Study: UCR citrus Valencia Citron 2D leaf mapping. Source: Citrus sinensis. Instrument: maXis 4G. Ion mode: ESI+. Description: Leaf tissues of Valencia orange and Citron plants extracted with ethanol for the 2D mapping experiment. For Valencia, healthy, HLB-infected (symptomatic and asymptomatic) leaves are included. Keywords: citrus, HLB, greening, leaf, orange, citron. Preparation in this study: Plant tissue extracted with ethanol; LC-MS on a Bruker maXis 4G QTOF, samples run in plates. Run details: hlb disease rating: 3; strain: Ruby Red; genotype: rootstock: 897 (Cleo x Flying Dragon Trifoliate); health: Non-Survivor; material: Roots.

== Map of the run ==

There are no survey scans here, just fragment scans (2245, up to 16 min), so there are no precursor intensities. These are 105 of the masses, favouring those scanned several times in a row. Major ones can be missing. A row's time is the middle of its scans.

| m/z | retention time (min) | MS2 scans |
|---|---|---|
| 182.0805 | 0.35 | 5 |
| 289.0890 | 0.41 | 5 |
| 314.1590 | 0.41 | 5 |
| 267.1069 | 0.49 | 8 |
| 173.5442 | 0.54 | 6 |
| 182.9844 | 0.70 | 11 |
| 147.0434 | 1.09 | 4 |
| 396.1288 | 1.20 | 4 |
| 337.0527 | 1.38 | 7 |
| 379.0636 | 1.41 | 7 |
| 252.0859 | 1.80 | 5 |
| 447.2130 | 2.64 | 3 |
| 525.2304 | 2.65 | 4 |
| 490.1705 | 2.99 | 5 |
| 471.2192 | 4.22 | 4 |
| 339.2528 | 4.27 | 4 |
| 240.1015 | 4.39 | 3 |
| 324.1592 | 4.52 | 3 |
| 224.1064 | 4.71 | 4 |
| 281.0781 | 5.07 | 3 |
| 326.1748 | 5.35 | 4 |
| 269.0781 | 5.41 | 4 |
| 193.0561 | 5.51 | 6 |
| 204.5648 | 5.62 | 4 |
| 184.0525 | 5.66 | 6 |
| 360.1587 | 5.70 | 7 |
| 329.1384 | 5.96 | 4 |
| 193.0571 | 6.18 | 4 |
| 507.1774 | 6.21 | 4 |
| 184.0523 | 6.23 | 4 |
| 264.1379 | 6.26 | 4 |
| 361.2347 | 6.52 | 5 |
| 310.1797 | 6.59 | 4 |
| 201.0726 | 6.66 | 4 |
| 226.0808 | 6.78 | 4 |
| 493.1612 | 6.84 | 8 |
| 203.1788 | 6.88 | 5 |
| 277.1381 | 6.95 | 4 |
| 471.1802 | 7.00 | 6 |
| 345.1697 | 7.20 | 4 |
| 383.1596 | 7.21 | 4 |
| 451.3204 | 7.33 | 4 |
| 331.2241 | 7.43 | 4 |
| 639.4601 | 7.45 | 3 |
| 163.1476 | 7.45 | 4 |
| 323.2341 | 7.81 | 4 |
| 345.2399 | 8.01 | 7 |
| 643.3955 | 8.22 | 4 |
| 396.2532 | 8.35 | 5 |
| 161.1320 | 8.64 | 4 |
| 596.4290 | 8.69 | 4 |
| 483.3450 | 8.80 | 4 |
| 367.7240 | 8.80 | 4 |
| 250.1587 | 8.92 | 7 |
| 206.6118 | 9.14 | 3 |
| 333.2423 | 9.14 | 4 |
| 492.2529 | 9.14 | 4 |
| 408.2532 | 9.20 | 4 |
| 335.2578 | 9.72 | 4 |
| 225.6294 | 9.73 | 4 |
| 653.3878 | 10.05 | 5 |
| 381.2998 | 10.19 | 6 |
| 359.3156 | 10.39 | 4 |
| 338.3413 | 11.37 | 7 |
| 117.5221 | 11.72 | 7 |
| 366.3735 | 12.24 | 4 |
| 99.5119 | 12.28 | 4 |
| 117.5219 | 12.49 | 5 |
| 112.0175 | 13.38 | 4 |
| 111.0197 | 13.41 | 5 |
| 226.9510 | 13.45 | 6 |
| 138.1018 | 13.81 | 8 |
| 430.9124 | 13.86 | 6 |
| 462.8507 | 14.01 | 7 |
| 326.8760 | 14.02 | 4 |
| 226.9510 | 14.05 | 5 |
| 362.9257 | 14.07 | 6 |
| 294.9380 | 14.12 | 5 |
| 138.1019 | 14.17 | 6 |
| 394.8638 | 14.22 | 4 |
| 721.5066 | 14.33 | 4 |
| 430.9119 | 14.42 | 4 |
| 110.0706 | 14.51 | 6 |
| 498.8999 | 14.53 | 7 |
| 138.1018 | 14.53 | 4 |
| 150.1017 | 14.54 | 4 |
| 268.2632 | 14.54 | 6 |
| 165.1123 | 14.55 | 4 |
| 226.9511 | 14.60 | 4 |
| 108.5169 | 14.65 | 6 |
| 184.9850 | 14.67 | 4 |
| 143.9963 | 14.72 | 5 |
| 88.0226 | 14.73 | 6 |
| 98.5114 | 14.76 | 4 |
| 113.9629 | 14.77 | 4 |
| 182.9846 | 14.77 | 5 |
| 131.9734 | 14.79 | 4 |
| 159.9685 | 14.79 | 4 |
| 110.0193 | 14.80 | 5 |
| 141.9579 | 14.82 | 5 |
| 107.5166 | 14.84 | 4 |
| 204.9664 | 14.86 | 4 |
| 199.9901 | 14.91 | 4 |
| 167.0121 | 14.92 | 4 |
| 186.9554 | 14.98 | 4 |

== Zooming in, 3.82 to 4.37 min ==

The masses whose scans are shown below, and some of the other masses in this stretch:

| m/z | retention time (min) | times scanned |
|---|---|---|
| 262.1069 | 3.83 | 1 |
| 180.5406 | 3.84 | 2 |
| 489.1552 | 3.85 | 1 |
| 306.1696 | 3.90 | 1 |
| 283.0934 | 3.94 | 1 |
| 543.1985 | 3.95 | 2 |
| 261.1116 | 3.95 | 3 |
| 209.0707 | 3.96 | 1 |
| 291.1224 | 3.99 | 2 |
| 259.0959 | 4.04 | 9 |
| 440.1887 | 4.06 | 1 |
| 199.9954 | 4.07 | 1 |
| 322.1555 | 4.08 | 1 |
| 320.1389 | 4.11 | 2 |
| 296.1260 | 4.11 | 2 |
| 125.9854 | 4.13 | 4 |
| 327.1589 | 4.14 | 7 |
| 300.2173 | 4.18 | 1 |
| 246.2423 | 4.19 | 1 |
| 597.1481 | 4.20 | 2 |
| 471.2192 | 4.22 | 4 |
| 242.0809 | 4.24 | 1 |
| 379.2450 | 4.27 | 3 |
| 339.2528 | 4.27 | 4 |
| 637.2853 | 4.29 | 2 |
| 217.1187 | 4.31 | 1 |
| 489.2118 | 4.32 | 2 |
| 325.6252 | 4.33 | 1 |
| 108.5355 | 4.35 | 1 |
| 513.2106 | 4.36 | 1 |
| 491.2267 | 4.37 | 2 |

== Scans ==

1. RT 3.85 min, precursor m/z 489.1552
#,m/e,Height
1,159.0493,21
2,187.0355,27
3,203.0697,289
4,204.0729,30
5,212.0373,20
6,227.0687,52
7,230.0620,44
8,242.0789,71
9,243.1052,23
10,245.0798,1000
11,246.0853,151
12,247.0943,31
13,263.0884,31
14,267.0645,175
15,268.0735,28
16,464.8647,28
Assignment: Ion formula probably C28H25O8+. Confidence 0.61.
Peak formulas, by exact mass:
203.0697: C12H11O3+
227.0687: C14H11O3+
245.0798: C14H13O4+
267.0645: C16H11O4+

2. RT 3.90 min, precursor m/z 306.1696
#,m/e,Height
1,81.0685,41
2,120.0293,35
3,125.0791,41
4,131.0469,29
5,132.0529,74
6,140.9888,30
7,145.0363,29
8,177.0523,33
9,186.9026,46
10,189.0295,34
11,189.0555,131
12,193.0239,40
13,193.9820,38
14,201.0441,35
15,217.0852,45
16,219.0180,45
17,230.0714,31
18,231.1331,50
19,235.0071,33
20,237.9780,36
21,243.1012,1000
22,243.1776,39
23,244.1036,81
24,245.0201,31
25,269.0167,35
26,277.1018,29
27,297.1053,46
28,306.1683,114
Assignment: Ion formula probably C17H24NO4+. Confidence 0.85.
Peak formulas, by exact mass:
81.0685: C6H9+
189.0555: C11H9O3+ (C6H15NO lost)
217.0852: C13H13O3+ (C4H11NO lost)
243.1012: C15H15O3+
306.1683: C17H24NO4+ precursor

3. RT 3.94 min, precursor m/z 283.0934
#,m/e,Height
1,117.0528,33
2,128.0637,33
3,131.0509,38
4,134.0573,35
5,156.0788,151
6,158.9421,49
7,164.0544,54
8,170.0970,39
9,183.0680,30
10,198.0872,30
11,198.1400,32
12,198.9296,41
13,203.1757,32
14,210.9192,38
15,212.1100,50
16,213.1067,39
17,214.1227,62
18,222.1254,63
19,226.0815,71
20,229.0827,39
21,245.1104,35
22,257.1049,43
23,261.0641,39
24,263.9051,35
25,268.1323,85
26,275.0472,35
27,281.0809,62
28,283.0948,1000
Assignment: The ion is C15H16NaO4+. Another ion of the same compound would help confirm this.

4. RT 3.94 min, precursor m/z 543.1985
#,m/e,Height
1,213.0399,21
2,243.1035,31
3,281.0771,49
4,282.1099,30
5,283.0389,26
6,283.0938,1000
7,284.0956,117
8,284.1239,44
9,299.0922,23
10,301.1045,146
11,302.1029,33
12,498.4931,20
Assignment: The ion is C30H32NaO8+. Confidence 0.94.
Peak formulas, by exact mass:
281.0771: C15H14NaO4+

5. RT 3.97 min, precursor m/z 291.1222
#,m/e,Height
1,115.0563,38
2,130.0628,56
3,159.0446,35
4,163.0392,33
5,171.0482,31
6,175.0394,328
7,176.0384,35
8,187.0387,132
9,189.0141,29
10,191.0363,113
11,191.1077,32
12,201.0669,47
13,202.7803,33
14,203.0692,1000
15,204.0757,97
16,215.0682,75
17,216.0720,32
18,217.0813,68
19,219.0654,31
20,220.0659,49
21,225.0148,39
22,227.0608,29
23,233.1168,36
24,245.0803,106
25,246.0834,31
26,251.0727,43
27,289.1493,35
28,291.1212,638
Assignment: Likely formula C16H18O5 ([M+H]+, ion C16H19O5+). Confidence 0.95. Likely class: Coumarins and derivatives.
Peak formulas, by exact mass:
175.0394: C10H7O3+ (C6H12O2 lost)
187.0387: C11H7O3+ (C5H12O2 lost)
203.0692: C12H11O3+ (C4H8O2 lost)
215.0682: C13H11O3+ (C3H8O2 lost)
245.0803: C14H13O4+ (C2H6O lost)
291.1212: C16H19O5+ precursor
Chance of each structure for C16H18O5 [M+H]+:
CCOC1c2c(ccc3ccc(=O)oc23)OC(C)(C)C1O (46%)
something else (54%)

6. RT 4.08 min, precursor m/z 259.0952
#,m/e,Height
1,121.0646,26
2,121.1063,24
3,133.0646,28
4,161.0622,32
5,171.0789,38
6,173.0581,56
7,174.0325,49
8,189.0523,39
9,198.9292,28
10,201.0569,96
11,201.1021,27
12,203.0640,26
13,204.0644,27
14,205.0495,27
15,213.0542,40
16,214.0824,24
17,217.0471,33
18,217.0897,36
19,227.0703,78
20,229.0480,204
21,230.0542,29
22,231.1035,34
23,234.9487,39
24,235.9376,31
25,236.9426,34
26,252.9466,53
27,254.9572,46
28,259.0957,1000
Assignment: [M+H]+ of C15H14O4; a weak lead is Xanthoxyletin, COc1c2c(cc3oc(=O)ccc13)OC(C)(C)C=C2 or something close to it.

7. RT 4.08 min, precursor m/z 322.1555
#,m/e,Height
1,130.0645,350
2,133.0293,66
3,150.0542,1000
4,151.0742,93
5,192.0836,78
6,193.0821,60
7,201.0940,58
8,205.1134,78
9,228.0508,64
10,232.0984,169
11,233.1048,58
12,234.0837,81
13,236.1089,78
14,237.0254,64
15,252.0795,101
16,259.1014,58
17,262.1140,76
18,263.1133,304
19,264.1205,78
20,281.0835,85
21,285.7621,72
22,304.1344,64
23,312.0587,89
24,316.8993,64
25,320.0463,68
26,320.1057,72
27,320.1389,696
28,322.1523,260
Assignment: Ion formula probably C19H20N3O2+. Confidence 0.57.
Peak formulas, by exact mass:
130.0645: C9H8N+ (C10H12N2O2 lost)
133.0293: C8H5O2+ (C11H15N3 lost)
150.0542: C8H8NO2+ (C11H12N2 lost)
151.0742: C9H11O2+ (C10H9N3 lost)
322.1523: C19H20N3O2+ precursor

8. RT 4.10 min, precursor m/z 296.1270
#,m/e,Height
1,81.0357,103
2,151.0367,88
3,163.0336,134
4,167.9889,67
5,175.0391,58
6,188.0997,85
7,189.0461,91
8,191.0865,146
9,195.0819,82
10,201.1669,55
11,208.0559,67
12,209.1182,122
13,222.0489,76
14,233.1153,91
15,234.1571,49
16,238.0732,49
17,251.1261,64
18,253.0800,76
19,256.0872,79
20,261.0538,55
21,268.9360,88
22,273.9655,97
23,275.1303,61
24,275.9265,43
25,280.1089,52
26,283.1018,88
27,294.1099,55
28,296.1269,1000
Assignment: Ion formula probably C16H19NNaO3+. Another ion of the same compound would help confirm this.

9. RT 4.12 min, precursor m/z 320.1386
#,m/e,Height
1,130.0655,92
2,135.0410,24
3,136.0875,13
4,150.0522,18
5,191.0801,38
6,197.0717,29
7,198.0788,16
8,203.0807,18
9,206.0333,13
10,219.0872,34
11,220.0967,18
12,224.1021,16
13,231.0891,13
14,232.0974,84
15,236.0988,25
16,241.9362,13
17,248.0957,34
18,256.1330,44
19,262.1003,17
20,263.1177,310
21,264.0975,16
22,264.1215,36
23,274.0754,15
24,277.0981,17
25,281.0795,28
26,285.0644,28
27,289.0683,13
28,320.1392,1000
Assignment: Likely formula C19H17N3O2 ([M+H]+, ion C19H18N3O2+). Confidence 0.93.
Peak formulas, by exact mass:
130.0655: C9H8N+ (C10H10N2O2 lost)
191.0801: C10H11N2O2+ (C9H7N lost)
197.0717: C12H9N2O+ (C7H9NO lost)
203.0807: C11H11N2O2+ (C8H7N lost)
231.0891: C16H11N2+ (C3H7NO2 lost)
263.1177: C17H15N2O+ (C2H3NO lost)
277.0981: C17H13N2O2+ (C2H5N lost)
320.1392: C19H18N3O2+ precursor

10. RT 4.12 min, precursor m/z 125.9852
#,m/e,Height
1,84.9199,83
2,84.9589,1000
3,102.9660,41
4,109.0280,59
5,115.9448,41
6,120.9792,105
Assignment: Reads as calcium adduct ion (CaC3H4NO2+). Confidence 0.65.

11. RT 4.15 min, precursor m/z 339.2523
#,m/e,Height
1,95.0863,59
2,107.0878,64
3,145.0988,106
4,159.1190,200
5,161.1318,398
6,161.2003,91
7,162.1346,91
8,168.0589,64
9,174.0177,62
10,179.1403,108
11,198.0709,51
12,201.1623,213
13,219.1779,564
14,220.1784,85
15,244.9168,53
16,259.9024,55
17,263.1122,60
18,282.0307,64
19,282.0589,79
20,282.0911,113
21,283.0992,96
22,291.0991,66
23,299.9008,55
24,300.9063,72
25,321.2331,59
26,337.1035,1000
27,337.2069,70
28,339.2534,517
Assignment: Ion formula probably C20H35O4+. Some main peaks are unassigned, so the spectrum may be mixed.

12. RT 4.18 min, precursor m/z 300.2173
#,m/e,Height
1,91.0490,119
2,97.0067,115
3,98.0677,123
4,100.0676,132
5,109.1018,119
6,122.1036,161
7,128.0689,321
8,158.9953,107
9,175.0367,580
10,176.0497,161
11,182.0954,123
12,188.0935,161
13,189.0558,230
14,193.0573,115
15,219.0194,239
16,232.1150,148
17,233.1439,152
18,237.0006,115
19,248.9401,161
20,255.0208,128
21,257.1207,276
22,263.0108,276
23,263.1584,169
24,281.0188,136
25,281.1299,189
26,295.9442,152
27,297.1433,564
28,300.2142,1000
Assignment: Ion formula probably C16H30NO4+. This scan alone may not settle the call. Some main peaks are unassigned, so the spectrum may be mixed.

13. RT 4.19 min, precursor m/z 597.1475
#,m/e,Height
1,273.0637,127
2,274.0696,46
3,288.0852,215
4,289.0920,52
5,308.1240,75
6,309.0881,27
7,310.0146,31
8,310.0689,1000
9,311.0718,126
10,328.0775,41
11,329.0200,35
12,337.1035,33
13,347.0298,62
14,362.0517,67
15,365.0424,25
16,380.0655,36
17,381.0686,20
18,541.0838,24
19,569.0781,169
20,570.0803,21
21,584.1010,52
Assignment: The ion is C30H26N2NaO10+. Confidence 0.96.
Peak formulas, by exact mass:
308.1240: C17H19NNaO3+

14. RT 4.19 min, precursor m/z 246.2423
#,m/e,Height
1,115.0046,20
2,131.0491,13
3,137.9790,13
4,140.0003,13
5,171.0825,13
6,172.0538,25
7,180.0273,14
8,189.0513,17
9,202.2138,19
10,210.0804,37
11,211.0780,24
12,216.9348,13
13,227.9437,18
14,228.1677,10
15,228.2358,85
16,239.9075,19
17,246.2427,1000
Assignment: Ion formula probably C14H32NO2+. This scan alone may not settle the call.

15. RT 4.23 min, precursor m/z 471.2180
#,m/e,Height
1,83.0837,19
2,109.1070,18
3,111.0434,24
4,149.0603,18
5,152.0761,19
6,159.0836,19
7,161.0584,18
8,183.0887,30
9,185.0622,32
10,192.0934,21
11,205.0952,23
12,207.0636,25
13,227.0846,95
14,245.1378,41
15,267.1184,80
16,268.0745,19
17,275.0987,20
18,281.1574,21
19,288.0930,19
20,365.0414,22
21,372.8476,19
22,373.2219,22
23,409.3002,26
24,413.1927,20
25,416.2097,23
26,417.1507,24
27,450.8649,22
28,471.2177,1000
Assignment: The ion is C21H36NaO10+. This scan alone may not settle the call.

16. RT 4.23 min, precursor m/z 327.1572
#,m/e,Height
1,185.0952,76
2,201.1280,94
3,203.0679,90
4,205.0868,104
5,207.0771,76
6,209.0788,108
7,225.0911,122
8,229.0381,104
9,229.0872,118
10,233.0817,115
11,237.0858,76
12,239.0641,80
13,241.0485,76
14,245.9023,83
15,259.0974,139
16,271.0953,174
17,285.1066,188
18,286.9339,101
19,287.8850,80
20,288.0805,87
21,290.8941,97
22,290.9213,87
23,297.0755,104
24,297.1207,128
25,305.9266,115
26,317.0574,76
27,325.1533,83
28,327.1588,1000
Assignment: The ion is C20H23O4+. This scan alone may not settle the call.

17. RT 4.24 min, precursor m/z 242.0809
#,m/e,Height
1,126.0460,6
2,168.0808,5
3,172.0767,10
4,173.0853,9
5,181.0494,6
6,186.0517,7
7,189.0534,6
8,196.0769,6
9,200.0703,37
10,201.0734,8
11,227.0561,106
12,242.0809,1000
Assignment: Likely formula C14H11NO3 ([M+H]+, ion C14H12NO3+). Confidence 0.98. Likely class: Quinolines and derivatives.
Peak formulas, by exact mass:
168.0808: C12H10N+ (C2H2O3 lost)
172.0767: C11H10NO+ (C3H2O2 lost)
189.0534: C11H9O3+ (C3H3N lost)
196.0769: C13H10NO+ (CH2O2 lost)
200.0703: C12H10NO2+ (C2H2O lost)
242.0809: C14H12NO3+ precursor
Chance of each structure for C14H11NO3 [M+H]+:
1,3-dihydroxy-N-methylacridone, Cn1c2ccccc2c(=O)c2c(O)cc(O)cc21 (49%)
3,8-dihydroxy-5-methylphenanthridin-6-one, Cn1c(=O)c2cc(O)ccc2c2ccc(O)cc21 (6%)
1,3-dihydroxy-8-methyl-10H-acridin-9-one, Cc1cccc2[nH]c3cc(O)cc(O)c3c(=O)c12 (5%)
something else (40%)

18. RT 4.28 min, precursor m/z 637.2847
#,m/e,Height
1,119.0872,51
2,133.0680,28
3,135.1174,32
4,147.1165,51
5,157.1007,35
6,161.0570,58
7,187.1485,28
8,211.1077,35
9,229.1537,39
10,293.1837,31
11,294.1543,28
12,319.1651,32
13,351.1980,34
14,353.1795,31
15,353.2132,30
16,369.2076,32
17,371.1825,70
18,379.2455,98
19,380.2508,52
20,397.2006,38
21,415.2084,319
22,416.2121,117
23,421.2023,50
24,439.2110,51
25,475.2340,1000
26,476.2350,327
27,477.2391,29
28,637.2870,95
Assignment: Likely formula C32H44O13 ([M+H]+, ion C32H45O13+). Confidence 0.90.
Peak formulas, by exact mass:
147.1165: C11H15+
371.1825: C22H27O5+
379.2455: C22H35O5+
415.2084: C24H31O6+
421.2023: C19H33O10+
439.2110: C26H31O6+ (C6H14O7 lost)
475.2340: C26H35O8+ (C6H10O5 lost)
637.2870: C32H45O13+ precursor

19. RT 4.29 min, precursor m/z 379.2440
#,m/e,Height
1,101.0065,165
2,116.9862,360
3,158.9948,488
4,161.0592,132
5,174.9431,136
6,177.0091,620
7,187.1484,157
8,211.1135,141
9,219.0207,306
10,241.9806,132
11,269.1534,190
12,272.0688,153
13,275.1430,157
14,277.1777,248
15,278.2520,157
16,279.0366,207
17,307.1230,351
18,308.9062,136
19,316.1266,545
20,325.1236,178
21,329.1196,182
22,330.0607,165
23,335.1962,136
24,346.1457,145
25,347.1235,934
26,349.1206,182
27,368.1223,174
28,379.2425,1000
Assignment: Ion formula probably C20H36NaO5+. This scan alone may not settle the call. Some main peaks are unassigned, so the spectrum may be mixed.

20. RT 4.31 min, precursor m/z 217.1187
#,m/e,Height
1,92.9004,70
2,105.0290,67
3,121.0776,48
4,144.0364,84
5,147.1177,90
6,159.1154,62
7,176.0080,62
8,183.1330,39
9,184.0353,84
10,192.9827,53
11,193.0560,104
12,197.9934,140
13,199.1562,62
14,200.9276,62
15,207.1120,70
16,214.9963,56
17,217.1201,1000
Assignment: Ion formula probably C12H18NaO2+. Another ion of the same compound would help confirm this.

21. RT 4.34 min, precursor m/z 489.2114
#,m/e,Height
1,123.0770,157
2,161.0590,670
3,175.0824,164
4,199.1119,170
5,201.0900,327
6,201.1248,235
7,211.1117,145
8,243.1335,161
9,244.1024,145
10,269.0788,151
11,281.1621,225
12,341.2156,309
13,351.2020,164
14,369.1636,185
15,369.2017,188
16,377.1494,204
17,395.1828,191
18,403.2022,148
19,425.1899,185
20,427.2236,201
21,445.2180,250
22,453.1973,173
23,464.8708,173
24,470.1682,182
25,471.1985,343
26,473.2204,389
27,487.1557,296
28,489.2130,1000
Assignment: Ion formula probably C26H33O9+.

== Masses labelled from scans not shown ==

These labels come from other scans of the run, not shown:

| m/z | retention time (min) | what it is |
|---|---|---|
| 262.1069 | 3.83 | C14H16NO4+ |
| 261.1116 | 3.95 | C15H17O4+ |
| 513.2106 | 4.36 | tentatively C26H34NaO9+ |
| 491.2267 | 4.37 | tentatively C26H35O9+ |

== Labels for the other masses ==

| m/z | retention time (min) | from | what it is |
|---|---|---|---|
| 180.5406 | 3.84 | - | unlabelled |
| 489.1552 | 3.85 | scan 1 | tentatively C28H25O8+ |
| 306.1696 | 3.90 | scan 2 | tentatively C17H24NO4+ |
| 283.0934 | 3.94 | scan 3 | probably C15H16NaO4+ |
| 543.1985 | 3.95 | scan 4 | C30H32NaO8+ |
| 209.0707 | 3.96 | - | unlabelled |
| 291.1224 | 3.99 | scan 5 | probably C16H18O5 [M+H]+ |
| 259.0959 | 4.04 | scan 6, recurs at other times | tentatively Xanthoxyletin or an isomer, C15H14O4 [M+H]+ (perhaps background, or a peak's tail) |
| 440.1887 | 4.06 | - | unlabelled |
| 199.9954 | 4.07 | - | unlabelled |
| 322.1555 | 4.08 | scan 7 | tentatively C19H20N3O2+ |
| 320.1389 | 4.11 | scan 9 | probably C19H17N3O2 [M+H]+ |
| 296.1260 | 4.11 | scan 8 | tentatively C16H19NNaO3+ |
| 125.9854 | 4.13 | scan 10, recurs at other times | probably a calcium adduct ion (perhaps background, or a peak's tail) |
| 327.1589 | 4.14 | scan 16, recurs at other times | probably C20H23O4+ (perhaps background, or a peak's tail) |
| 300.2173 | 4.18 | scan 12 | tentatively C16H30NO4+ (the spectrum may be mixed) |
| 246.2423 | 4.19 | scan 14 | tentatively C14H32NO2+ |
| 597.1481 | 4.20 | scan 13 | C30H26N2NaO10+ |
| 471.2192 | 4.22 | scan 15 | probably C21H36NaO10+ |
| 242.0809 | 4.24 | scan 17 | probably C14H11NO3 [M+H]+ |
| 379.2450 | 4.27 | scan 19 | tentatively C20H36NaO5+ (the spectrum may be mixed) |
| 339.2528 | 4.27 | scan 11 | tentatively C20H35O4+ (the spectrum may be mixed) |
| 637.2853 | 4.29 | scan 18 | probably C32H44O13 [M+H]+ |
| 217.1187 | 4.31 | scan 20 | tentatively C12H18NaO2+ |
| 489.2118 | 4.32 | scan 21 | tentatively C26H33O9+ |
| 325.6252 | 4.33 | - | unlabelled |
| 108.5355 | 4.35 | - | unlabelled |